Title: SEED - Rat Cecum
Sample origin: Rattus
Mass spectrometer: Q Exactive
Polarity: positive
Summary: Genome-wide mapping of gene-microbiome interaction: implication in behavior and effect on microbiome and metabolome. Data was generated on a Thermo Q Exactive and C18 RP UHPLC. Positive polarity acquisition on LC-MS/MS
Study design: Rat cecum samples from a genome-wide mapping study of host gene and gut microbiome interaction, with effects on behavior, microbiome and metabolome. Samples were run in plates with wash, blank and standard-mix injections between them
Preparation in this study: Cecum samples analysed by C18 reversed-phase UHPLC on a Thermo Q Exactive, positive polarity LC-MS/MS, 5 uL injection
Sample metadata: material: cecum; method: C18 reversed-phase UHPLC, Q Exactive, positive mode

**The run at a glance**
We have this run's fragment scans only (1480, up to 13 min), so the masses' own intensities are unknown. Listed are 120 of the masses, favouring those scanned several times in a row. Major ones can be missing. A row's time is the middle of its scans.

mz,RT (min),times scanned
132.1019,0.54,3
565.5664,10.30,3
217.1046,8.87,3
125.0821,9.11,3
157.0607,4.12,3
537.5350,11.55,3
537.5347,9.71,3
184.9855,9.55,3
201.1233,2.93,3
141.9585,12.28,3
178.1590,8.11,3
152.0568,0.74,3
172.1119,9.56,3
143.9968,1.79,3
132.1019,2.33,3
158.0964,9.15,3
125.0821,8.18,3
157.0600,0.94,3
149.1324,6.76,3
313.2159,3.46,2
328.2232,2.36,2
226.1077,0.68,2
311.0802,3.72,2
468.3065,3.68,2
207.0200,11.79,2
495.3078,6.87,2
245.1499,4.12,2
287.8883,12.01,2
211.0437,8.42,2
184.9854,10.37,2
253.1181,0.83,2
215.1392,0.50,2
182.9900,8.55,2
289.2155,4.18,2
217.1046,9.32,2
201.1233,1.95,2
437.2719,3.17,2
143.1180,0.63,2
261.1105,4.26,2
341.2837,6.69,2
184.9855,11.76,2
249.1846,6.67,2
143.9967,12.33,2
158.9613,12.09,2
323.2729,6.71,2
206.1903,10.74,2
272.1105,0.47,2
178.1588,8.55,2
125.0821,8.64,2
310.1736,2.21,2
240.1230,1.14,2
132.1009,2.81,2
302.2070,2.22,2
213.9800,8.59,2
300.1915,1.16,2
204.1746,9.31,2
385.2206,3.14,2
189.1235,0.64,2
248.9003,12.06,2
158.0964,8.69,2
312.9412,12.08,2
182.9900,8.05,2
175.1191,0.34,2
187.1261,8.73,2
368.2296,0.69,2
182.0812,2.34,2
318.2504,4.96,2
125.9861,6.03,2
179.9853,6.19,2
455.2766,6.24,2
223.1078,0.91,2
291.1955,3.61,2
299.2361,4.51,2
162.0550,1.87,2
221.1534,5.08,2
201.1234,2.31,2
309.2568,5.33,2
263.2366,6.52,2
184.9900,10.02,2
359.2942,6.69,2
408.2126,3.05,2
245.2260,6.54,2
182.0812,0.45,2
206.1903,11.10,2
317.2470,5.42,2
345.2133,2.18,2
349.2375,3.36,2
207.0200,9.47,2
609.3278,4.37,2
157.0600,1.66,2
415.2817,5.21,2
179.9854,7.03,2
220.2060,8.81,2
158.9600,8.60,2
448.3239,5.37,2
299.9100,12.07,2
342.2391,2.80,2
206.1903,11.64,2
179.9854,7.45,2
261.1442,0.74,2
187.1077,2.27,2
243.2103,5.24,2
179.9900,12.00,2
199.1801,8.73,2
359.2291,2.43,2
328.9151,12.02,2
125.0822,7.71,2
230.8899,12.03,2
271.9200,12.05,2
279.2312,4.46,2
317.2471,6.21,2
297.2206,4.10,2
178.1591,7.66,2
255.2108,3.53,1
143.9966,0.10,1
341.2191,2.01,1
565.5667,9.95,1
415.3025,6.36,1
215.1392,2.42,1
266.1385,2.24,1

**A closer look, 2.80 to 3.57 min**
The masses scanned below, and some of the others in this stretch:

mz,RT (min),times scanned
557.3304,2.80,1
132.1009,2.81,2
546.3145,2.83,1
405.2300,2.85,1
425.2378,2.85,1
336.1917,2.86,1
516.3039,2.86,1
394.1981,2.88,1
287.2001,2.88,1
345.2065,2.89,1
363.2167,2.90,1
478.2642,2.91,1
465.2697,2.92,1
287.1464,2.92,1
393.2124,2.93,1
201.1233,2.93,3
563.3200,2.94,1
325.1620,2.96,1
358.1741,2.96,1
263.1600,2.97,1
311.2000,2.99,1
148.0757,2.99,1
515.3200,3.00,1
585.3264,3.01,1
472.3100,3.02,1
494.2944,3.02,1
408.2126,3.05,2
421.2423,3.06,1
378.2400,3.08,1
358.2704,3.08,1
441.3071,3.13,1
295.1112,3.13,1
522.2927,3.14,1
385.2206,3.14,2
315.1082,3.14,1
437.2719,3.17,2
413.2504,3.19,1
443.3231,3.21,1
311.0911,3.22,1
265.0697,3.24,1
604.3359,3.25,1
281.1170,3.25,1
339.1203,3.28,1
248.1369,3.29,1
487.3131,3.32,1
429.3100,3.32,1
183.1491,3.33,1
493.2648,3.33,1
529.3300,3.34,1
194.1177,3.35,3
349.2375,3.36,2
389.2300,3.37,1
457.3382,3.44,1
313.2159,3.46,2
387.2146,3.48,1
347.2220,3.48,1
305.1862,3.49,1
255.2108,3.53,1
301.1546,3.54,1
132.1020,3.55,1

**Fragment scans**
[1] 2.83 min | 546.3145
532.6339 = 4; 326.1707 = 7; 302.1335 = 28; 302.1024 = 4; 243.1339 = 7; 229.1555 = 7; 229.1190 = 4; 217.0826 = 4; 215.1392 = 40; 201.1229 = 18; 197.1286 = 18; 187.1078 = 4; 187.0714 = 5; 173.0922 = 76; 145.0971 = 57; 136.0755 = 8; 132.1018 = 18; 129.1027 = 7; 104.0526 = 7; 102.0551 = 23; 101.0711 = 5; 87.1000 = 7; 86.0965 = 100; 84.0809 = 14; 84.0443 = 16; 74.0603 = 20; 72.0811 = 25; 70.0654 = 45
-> C24H44N5O9+; most likely C24H43N5O9 as [M+H]+. No structure assigned.
Peak assignments:
326.1707: C15H24N3O5+
302.1335: C12H20N3O6+
243.1339: C11H19N2O4+
229.1555: C11H21N2O3+
229.1190: C10H17N2O4+
217.0826: C8H13N2O5+
215.1392: C10H19N2O3+
201.1229: C9H17N2O3+
197.1286: C10H17N2O2+
187.1078: C8H15N2O3+
187.0714: C7H11N2O4+
173.0922: C7H13N2O3+
145.0971: C6H13N2O2+
136.0755: C8H10NO+
132.1018: C6H14NO2+
129.1027: C6H13N2O+
102.0551: C4H8NO2+
101.0711: C4H9N2O+
86.0965: C5H12N+
84.0809: C5H10N+
84.0443: C4H6NO+
74.0603: C3H8NO+
72.0811: C4H10N+
70.0654: C4H8N+

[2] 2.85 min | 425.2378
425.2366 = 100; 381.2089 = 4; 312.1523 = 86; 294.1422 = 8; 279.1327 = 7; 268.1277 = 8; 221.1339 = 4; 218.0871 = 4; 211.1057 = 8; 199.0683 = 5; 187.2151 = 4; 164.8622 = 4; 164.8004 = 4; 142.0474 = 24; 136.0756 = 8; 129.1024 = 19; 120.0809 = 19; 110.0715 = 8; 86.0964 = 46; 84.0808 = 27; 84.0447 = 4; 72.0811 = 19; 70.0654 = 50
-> C18H34N4NaO6+; most likely C18H34N4O6 as [M+Na]+. No structure assigned. This ion alone may not settle the call.
Peak assignments:
425.2366: precursor
312.1523: C12H23N3NaO5+
294.1422: C12H21N3NaO4+
279.1327: C12H20N2NaO4+
268.1277: C10H19N3NaO4+
211.1057: C8H16N2NaO3+
199.0683: C6H12N2NaO4+
142.0474: C4H9NNaO3+
136.0756: C8H10NO+
129.1024: C6H13N2O+
120.0809: C8H10N+
110.0715: C5H8N3+
86.0964: C5H12N+
84.0808: C5H10N+
84.0447: C4H6NO+
72.0811: C4H10N+
70.0654: C4H8N+

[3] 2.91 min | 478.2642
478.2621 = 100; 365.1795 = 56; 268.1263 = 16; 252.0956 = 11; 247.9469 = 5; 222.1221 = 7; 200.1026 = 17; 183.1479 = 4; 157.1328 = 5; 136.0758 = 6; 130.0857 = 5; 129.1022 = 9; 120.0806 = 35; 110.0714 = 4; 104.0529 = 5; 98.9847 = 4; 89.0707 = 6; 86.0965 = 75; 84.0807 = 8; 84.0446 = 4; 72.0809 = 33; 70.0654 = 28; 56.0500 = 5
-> Small ions: 136.0758 C8H10NO+, 129.1022 C6H13N2O+, 120.0806 C8H10N+, 110.0714 C5H8N3+, 89.0707 C3H9N2O+, 86.0965 C5H12N+, 84.0807 C5H10N+, 84.0446 C4H6NO+, 72.0809 C4H10N+, 70.0654 C4H8N+, 56.0500 C3H6N+. Often a marker: 120.0806 (phenylalanine immonium), 86.0965 (leucine or isoleucine immonium), 70.0654 (proline immonium); isomers are possible.

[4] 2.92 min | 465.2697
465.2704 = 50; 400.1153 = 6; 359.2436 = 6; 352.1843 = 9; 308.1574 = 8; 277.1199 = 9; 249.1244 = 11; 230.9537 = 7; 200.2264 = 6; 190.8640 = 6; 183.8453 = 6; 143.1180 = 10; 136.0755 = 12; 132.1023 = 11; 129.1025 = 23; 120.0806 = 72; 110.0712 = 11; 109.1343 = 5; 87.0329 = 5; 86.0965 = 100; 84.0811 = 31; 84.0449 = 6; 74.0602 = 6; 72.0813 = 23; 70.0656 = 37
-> Best ion formula, uncertain: C23H37N4O6+.
Peak assignments:
465.2704: precursor
249.1244: C13H17N2O3+
143.1180: C7H15N2O+
136.0755: C8H10NO+
132.1023: C6H14NO2+
129.1025: C6H13N2O+
120.0806: C8H10N+
110.0712: C5H8N3+
86.0965: C5H12N+
84.0811: C5H10N+
84.0449: C4H6NO+
74.0602: C3H8NO+
72.0813: C4H10N+
70.0656: C4H8N+

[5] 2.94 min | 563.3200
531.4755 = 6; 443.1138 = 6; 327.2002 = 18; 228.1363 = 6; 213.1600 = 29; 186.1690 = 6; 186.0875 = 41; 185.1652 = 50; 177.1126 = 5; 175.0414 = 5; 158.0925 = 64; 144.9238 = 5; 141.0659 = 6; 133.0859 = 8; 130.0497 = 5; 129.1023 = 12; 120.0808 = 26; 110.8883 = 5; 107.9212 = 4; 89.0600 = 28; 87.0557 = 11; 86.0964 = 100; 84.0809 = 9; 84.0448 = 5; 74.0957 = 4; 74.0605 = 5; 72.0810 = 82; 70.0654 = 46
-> C27H43N6O7+; most likely C27H42N6O7 as [M+H]+. No structure assigned.
Peak assignments:
213.1600: C11H21N2O2+
186.0875: C7H12N3O3+
185.1652: C10H21N2O+
158.0925: C6H12N3O2+
141.0659: C6H9N2O2+
130.0497: C5H8NO3+
129.1023: C6H13N2O+
120.0808: C8H10N+
87.0557: C3H7N2O+
86.0964: C5H12N+
84.0809: C5H10N+
84.0448: C4H6NO+
74.0957: C4H12N+
74.0605: C3H8NO+
72.0810: C4H10N+
70.0654: C4H8N+

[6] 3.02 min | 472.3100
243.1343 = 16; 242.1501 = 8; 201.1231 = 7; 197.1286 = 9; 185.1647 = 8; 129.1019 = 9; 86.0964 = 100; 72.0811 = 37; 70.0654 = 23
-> Best ion formula, uncertain: C22H42N5O6+. This scan alone may not settle the call.
Peak assignments:
243.1343: C11H19N2O4+
242.1501: C11H20N3O3+
201.1231: C9H17N2O3+
197.1286: C10H17N2O2+
185.1647: C10H21N2O+
129.1019: C6H13N2O+
86.0964: C5H12N+
72.0811: C4H10N+
70.0654: C4H8N+

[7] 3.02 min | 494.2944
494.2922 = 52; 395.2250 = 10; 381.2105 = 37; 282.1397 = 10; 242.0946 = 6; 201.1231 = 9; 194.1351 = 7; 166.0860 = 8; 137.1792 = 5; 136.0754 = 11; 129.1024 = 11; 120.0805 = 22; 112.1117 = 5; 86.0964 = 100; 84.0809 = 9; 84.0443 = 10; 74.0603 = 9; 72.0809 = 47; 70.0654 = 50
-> C22H41N5NaO6+; most likely C22H41N5O6 as [M+Na]+. No structure assigned. This ion alone may not settle the call.
Peak assignments:
494.2922: precursor
395.2250: C17H32N4NaO5+ (loss of C5H9NO)
381.2105: C16H30N4NaO5+
282.1397: C8H20N5O6+
201.1231: C9H17N2O3+
166.0860: C9H12NO2+
136.0754: C8H10NO+
129.1024: C6H13N2O+
120.0805: C8H10N+
112.1117: C7H14N+
86.0964: C5H12N+
84.0809: C5H10N+
84.0443: C4H6NO+
74.0603: C3H8NO+
72.0809: C4H10N+
70.0654: C4H8N+

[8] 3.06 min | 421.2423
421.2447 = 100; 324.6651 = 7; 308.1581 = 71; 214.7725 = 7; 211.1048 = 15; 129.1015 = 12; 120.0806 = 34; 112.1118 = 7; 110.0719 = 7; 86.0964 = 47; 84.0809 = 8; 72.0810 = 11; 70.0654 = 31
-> Small ions: 120.0806 C8H10N+, 112.1118 C7H14N+, 86.0964 C5H12N+, 84.0809 C5H10N+, 72.0810 C4H10N+, 70.0654 C4H8N+. Often a marker: 120.0806 (phenylalanine immonium), 86.0964 (leucine or isoleucine immonium), 70.0654 (proline immonium); isomers are possible.

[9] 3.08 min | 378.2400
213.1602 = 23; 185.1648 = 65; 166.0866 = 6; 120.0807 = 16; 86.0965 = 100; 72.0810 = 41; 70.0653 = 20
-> C20H32N3O4+; most likely C20H31N3O4 as [M+H]+. No structure assigned.
Peak assignments:
213.1602: C11H21N2O2+
185.1648: C10H21N2O+
166.0866: C9H12NO2+
120.0807: C8H10N+
86.0965: C5H12N+
72.0810: C4H10N+
70.0653: C4H8N+
Possible structures for C20H31N3O4 [M+H]+ (probability):
Ile-Val-Phe, CCC(C)C(N)C(=O)NC(C(=O)NC(Cc1ccccc1)C(=O)O)C(C)C, p=44%
Leu-Val-Phe, CC(C)CC(N)C(=O)NC(C(=O)NC(Cc1ccccc1)C(=O)O)C(C)C, p=4%
Val-Ile-Phe, CCC(C)C(NC(=O)C(N)C(C)C)C(=O)NC(Cc1ccccc1)C(=O)O, p=3%
something else, p=49%

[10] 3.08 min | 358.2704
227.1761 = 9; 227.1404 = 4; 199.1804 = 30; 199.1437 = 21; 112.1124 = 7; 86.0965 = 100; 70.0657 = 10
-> C18H36N3O4+; most likely C18H35N3O4 as [M+H]+. No structure assigned.
Peak assignments:
227.1761: C12H23N2O2+
199.1804: C11H23N2O+
199.1437: C10H19N2O2+
112.1124: C7H14N+
86.0965: C5H12N+
70.0657: C4H8N+
Possible structures for C18H35N3O4 [M+H]+ (probability):
Leu-leu-leu, CC(C)CC(N)C(=O)NC(CC(C)C)C(=O)NC(CC(C)C)C(=O)O, p=13%
something else, p=87%

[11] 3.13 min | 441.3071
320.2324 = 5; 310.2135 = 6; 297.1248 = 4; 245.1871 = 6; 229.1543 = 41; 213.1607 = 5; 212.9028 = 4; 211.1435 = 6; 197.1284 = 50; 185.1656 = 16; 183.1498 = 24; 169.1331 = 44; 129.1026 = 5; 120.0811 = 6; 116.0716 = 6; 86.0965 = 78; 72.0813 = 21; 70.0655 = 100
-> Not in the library, but it fragments like diprotin A (CCC(C)C(N)C(=O)N1CCCC1C(=O)NC(C(=O)O)C(C)CC) offset by +99.0684 = +C5H9NO. That gives C22H40N4O5 ([M+H]+). The link is tentative.
Peak assignments:
229.1543: C11H21N2O3+
211.1435: C11H19N2O2+
197.1284: C10H17N2O2+
185.1656: C10H21N2O+
183.1498: C10H19N2O+
169.1331: C9H17N2O+
129.1026: C6H13N2O+
86.0965: C5H12N+
72.0813: C4H10N+
70.0655: C4H8N+

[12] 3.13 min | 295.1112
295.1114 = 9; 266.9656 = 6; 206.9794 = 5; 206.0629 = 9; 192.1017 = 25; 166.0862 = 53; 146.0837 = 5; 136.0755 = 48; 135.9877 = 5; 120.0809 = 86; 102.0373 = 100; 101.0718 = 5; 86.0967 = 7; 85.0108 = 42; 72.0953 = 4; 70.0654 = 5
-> C14H19N2O3S+; most likely C14H18N2O3S as [M+H]+. No structure assigned.
Peak assignments:
295.1114: precursor
206.0629: C11H12NOS+ (loss of C3H7NO2)
192.1017: C11H14NO2+
166.0862: C9H12NO2+
136.0755: C8H10NO+
120.0809: C8H10N+
102.0373: C4H8NS+
101.0718: C4H9N2O+
86.0967: C5H12N+
85.0108: C4H5S+
70.0654: C4H8N+

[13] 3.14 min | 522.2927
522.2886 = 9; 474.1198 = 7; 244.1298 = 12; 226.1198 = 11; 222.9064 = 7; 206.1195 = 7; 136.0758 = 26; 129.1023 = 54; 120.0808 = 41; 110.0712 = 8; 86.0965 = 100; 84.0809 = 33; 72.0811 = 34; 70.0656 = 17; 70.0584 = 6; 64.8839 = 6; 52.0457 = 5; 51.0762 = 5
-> Best ion formula, uncertain: C25H40N5O7+.
Peak assignments:
522.2886: precursor
244.1298: C10H18N3O4+
226.1198: C12H18O4+•
136.0758: C8H10NO+
129.1023: C6H13N2O+
120.0808: C8H10N+
110.0712: C5H8N3+
86.0965: C5H12N+
84.0809: C5H10N+
72.0811: C4H10N+
70.0656: C4H8N+

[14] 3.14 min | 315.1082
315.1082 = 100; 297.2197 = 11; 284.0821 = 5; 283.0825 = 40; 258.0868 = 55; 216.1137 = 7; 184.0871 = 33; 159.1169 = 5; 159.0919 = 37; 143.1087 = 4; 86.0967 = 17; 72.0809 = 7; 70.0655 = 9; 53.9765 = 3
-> C15H15N4O4+; most likely C15H14N4O4 as [M+H]+. No structure assigned. Class: Pteridines and derivatives.
Peak assignments:
315.1082: precursor
283.0825: C14H11N4O3+ (loss of CH4O)
258.0868: C13H12N3O3+ (loss of C2H3NO)
216.1137: C12H14N3O+ (loss of C3HNO3)
184.0871: C11H10N3+
159.1169: C12H15+
159.0919: C10H11N2+
70.0655: C4H8N+

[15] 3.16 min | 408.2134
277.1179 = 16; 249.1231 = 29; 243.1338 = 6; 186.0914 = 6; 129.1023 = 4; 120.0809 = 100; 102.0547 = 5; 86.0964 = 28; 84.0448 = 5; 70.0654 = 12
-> C20H30N3O6+; most likely C20H29N3O6 as [M+H]+. No structure assigned. Class: Polypeptides.
Peak assignments:
277.1179: C14H17N2O4+
249.1231: C13H17N2O3+
243.1338: C11H19N2O4+
186.0914: C12H12NO+
129.1023: C6H13N2O+
120.0809: C8H10N+
102.0547: C4H8NO2+
86.0964: C5H12N+
84.0448: C4H6NO+
70.0654: C4H8N+
Possible structures for C20H29N3O6 [M+H]+ (probability):
Glu-Phe-Ile, CCC(C)C(NC(=O)C(Cc1ccccc1)NC(=O)C(N)CCC(=O)O)C(=O)O, p=10%
Glu-Ile-Phe, CCC(C)C(NC(=O)C(N)CCC(=O)O)C(=O)NC(Cc1ccccc1)C(=O)O, p=7%
something else, p=83%

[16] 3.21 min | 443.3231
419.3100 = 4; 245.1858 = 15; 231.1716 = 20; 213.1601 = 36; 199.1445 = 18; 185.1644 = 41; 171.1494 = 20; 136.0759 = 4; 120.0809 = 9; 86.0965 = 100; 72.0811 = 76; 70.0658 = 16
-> C22H43N4O5+; most likely C22H42N4O5 as [M+H]+. No structure assigned.
Peak assignments:
245.1858: C12H25N2O3+
213.1601: C11H21N2O2+
199.1445: C10H19N2O2+
185.1644: C10H21N2O+
171.1494: C9H19N2O+
136.0759: C8H10NO+
120.0809: C8H10N+
86.0965: C5H12N+
72.0811: C4H10N+
70.0658: C4H8N+

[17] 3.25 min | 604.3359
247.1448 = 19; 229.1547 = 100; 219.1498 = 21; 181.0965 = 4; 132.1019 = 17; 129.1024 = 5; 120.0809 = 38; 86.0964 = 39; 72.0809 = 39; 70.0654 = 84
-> The ion is C30H46N5O8+.
Peak assignments:
247.1448: C14H19N2O2+
229.1547: C11H21N2O3+
219.1498: C13H19N2O+
181.0965: C9H13N2O2+
132.1019: C6H14NO2+
129.1024: C6H13N2O+
120.0809: C8H10N+
86.0964: C5H12N+
72.0809: C4H10N+
70.0654: C4H8N+

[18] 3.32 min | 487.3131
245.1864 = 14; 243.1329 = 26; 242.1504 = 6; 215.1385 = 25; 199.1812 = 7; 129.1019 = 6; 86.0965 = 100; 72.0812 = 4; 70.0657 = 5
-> The ion is C23H43N4O7+.
Peak assignments:
245.1864: C12H25N2O3+
243.1329: C11H19N2O4+
242.1504: C11H20N3O3+
215.1385: C10H19N2O3+
199.1812: C11H23N2O+
129.1019: C6H13N2O+
86.0965: C5H12N+
72.0812: C4H10N+
70.0657: C4H8N+

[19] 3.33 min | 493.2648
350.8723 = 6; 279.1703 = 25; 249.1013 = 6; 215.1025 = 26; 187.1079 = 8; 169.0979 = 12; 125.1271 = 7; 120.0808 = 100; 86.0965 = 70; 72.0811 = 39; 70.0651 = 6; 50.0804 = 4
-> C24H37N4O7+; most likely C24H36N4O7 as [M+H]+. No structure assigned.
Peak assignments:
279.1703: C15H23N2O3+
249.1013: C16H13N2O+
215.1025: C9H15N2O4+
187.1079: C8H15N2O3+
169.0979: C8H13N2O2+
120.0808: C8H10N+
86.0965: C5H12N+
72.0811: C4H10N+
70.0651: C4H8N+

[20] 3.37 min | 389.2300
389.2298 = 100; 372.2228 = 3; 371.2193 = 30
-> Tentatively Arbaprostil, CCCCCC(C)(O)C=CC1C(O)CC(=O)C1CC=CCCCC(=O)O (C21H34O5, [M+Na]+).
Peak assignments:
389.2298: precursor
371.2193: C21H32NaO4+ (loss of H2O)
Possible structures for C21H34O5 [M+Na]+ (probability):
Arbaprostil, CCCCCC(C)(O)C=CC1C(O)CC(=O)C1CC=CCCCC(=O)O, p=65%
Prostaglandin E2 methyl ester, CCCCCC(O)C=CC1C(O)CC(=O)C1CC=CCCCC(=O)OC, p=4%
CCCCCC(O)C=CC1C(CCCCCCC(=O)O)=C(C=O)CC1O, p=3%
something else, p=28%

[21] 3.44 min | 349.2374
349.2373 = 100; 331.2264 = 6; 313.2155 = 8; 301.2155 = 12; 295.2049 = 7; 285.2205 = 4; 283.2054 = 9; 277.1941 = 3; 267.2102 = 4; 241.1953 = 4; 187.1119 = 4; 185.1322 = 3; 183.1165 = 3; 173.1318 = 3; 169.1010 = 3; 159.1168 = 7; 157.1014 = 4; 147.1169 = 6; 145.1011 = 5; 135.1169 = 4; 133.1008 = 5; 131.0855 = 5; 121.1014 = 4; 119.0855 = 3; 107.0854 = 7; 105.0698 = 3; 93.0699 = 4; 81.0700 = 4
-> Tentatively Alfadolone, CC12CC(=O)C3C(CCC4CC(O)CCC43C)C1CCC2C(=O)CO (C21H32O4, [M+H]+). Class: Steroids and steroid derivatives.
Peak assignments:
349.2373: precursor
331.2264: C21H31O3+ (loss of H2O)
313.2155: C21H29O2+ (loss of 2 H2O)
301.2155: C20H29O2+ (loss of CH4O2)
295.2049: C21H27O+ (loss of 3 H2O)
285.2205: C20H29O+ (loss of CH2O2 + H2O)
283.2054: C20H27O+
277.1941: C21H25+
267.2102: C20H27+
241.1953: C18H25+
187.1119: C13H15O+
185.1322: C14H17+
183.1165: C14H15+
173.1318: C13H17+
169.1010: C13H13+
159.1168: C12H15+
157.1014: C12H13+
147.1169: C11H15+
145.1011: C11H13+
135.1169: C10H15+
133.1008: C10H13+
131.0855: C10H11+
121.1014: C9H13+
119.0855: C9H11+
107.0854: C8H11+
105.0698: C8H9+
93.0699: C7H9+
81.0700: C6H9+
Possible structures for C21H32O4 [M+H]+ (probability):
Alfadolone, CC12CC(=O)C3C(CCC4CC(O)CCC43C)C1CCC2C(=O)CO, p=61%
CC(=O)C1(O)CCC2C3CCC4CC(O)CCC4(C)C3C(=O)CC21C, p=7%
CC12CCCCC1CCC1C2C2CC3(C(O)O2)C(C(=O)CO)CCC13, p=5%
CC12CCC(O)CC1CCC1C2C(=O)CC2(C)C1CCC(=O)C2(C)O, p=4%
something else, p=23%

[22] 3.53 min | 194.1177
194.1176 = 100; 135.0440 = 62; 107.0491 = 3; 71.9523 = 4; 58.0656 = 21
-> Tentatively (4-carboxyphenyl)methyl-trimethylazanium, C[N+](C)(C)Cc1ccc(C(=O)O)cc1 (C11H16NO2, [M]+).
Peak assignments:
194.1176: precursor
135.0440: C8H7O2+ (loss of C3H9N)
107.0491: C7H7O+ (loss of C4H9NO)
58.0656: C3H8N+
Possible structures for C11H16NO2 [M]+ (probability):
(4-carboxyphenyl)methyl-trimethylazanium, C[N+](C)(C)Cc1ccc(C(=O)O)cc1, p=57%
(3-carboxyphenyl)methyl-trimethylazanium, C[N+](C)(C)Cc1cccc(C(=O)O)c1, p=6%
something else, p=37%

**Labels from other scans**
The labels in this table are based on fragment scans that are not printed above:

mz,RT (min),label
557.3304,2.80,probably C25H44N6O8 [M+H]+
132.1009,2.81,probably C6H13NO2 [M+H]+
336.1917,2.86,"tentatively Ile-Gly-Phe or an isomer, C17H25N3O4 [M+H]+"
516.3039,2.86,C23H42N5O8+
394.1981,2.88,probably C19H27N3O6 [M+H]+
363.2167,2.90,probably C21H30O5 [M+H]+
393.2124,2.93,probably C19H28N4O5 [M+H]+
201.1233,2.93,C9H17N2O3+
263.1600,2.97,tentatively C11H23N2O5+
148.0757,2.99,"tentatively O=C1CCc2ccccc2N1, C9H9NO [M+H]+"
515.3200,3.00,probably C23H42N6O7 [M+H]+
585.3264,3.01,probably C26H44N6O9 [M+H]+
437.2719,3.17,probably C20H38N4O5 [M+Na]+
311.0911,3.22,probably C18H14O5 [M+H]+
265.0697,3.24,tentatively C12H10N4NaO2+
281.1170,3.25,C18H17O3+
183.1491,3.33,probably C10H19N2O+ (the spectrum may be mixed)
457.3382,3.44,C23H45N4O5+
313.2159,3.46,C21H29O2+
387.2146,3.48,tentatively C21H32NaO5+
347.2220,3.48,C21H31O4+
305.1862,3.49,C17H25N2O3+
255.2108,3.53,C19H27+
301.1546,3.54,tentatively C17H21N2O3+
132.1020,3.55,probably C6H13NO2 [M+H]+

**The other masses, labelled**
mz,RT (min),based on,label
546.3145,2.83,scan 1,probably C24H43N5O9 [M+H]+
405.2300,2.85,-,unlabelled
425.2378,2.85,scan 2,probably C18H34N4O6 [M+Na]+
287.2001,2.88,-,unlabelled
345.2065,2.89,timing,probably [M+H-H2O]+ of the molecule that gives 363.2167 (C21H30O5)
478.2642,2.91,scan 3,unlabelled
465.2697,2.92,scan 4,tentatively C23H37N4O6+
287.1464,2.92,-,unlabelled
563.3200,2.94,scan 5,probably C27H42N6O7 [M+H]+
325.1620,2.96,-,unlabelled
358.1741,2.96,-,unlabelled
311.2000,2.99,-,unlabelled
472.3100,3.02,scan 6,tentatively C22H42N5O6+
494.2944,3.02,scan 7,probably C22H41N5O6 [M+Na]+
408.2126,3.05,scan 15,probably C20H29N3O6 [M+H]+
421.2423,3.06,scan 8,unlabelled
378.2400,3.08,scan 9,probably C20H31N3O4 [M+H]+
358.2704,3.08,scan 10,probably C18H35N3O4 [M+H]+
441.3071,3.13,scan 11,probably C22H40N4O5 [M+H]+
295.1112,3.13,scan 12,probably C14H18N2O3S [M+H]+
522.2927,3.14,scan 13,tentatively C25H40N5O7+
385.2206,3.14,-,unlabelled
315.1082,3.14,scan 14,probably C15H14N4O4 [M+H]+
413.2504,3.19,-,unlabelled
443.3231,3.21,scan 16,probably C22H42N4O5 [M+H]+
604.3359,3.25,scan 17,C30H46N5O8+
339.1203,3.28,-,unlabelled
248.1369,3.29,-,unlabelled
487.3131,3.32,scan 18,C23H43N4O7+
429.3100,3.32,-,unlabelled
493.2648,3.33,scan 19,probably C24H36N4O7 [M+H]+
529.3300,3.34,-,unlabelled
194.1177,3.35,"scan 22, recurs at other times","tentatively (4-carboxyphenyl)methyl-trimethylazanium, C11H16NO2 [M]+, usually a lab contaminant (perhaps background, or a peak's tail)"
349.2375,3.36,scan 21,"tentatively Alfadolone, C21H32O4 [M+H]+"
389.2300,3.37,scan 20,"tentatively Arbaprostil, C21H34O5 [M+Na]+"

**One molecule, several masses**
- At 2.90 min, 2 masses probably come from one molecule, C21H30O5: 363.2167 [M+H]+ and 345.2065 [M+H-H2O]+.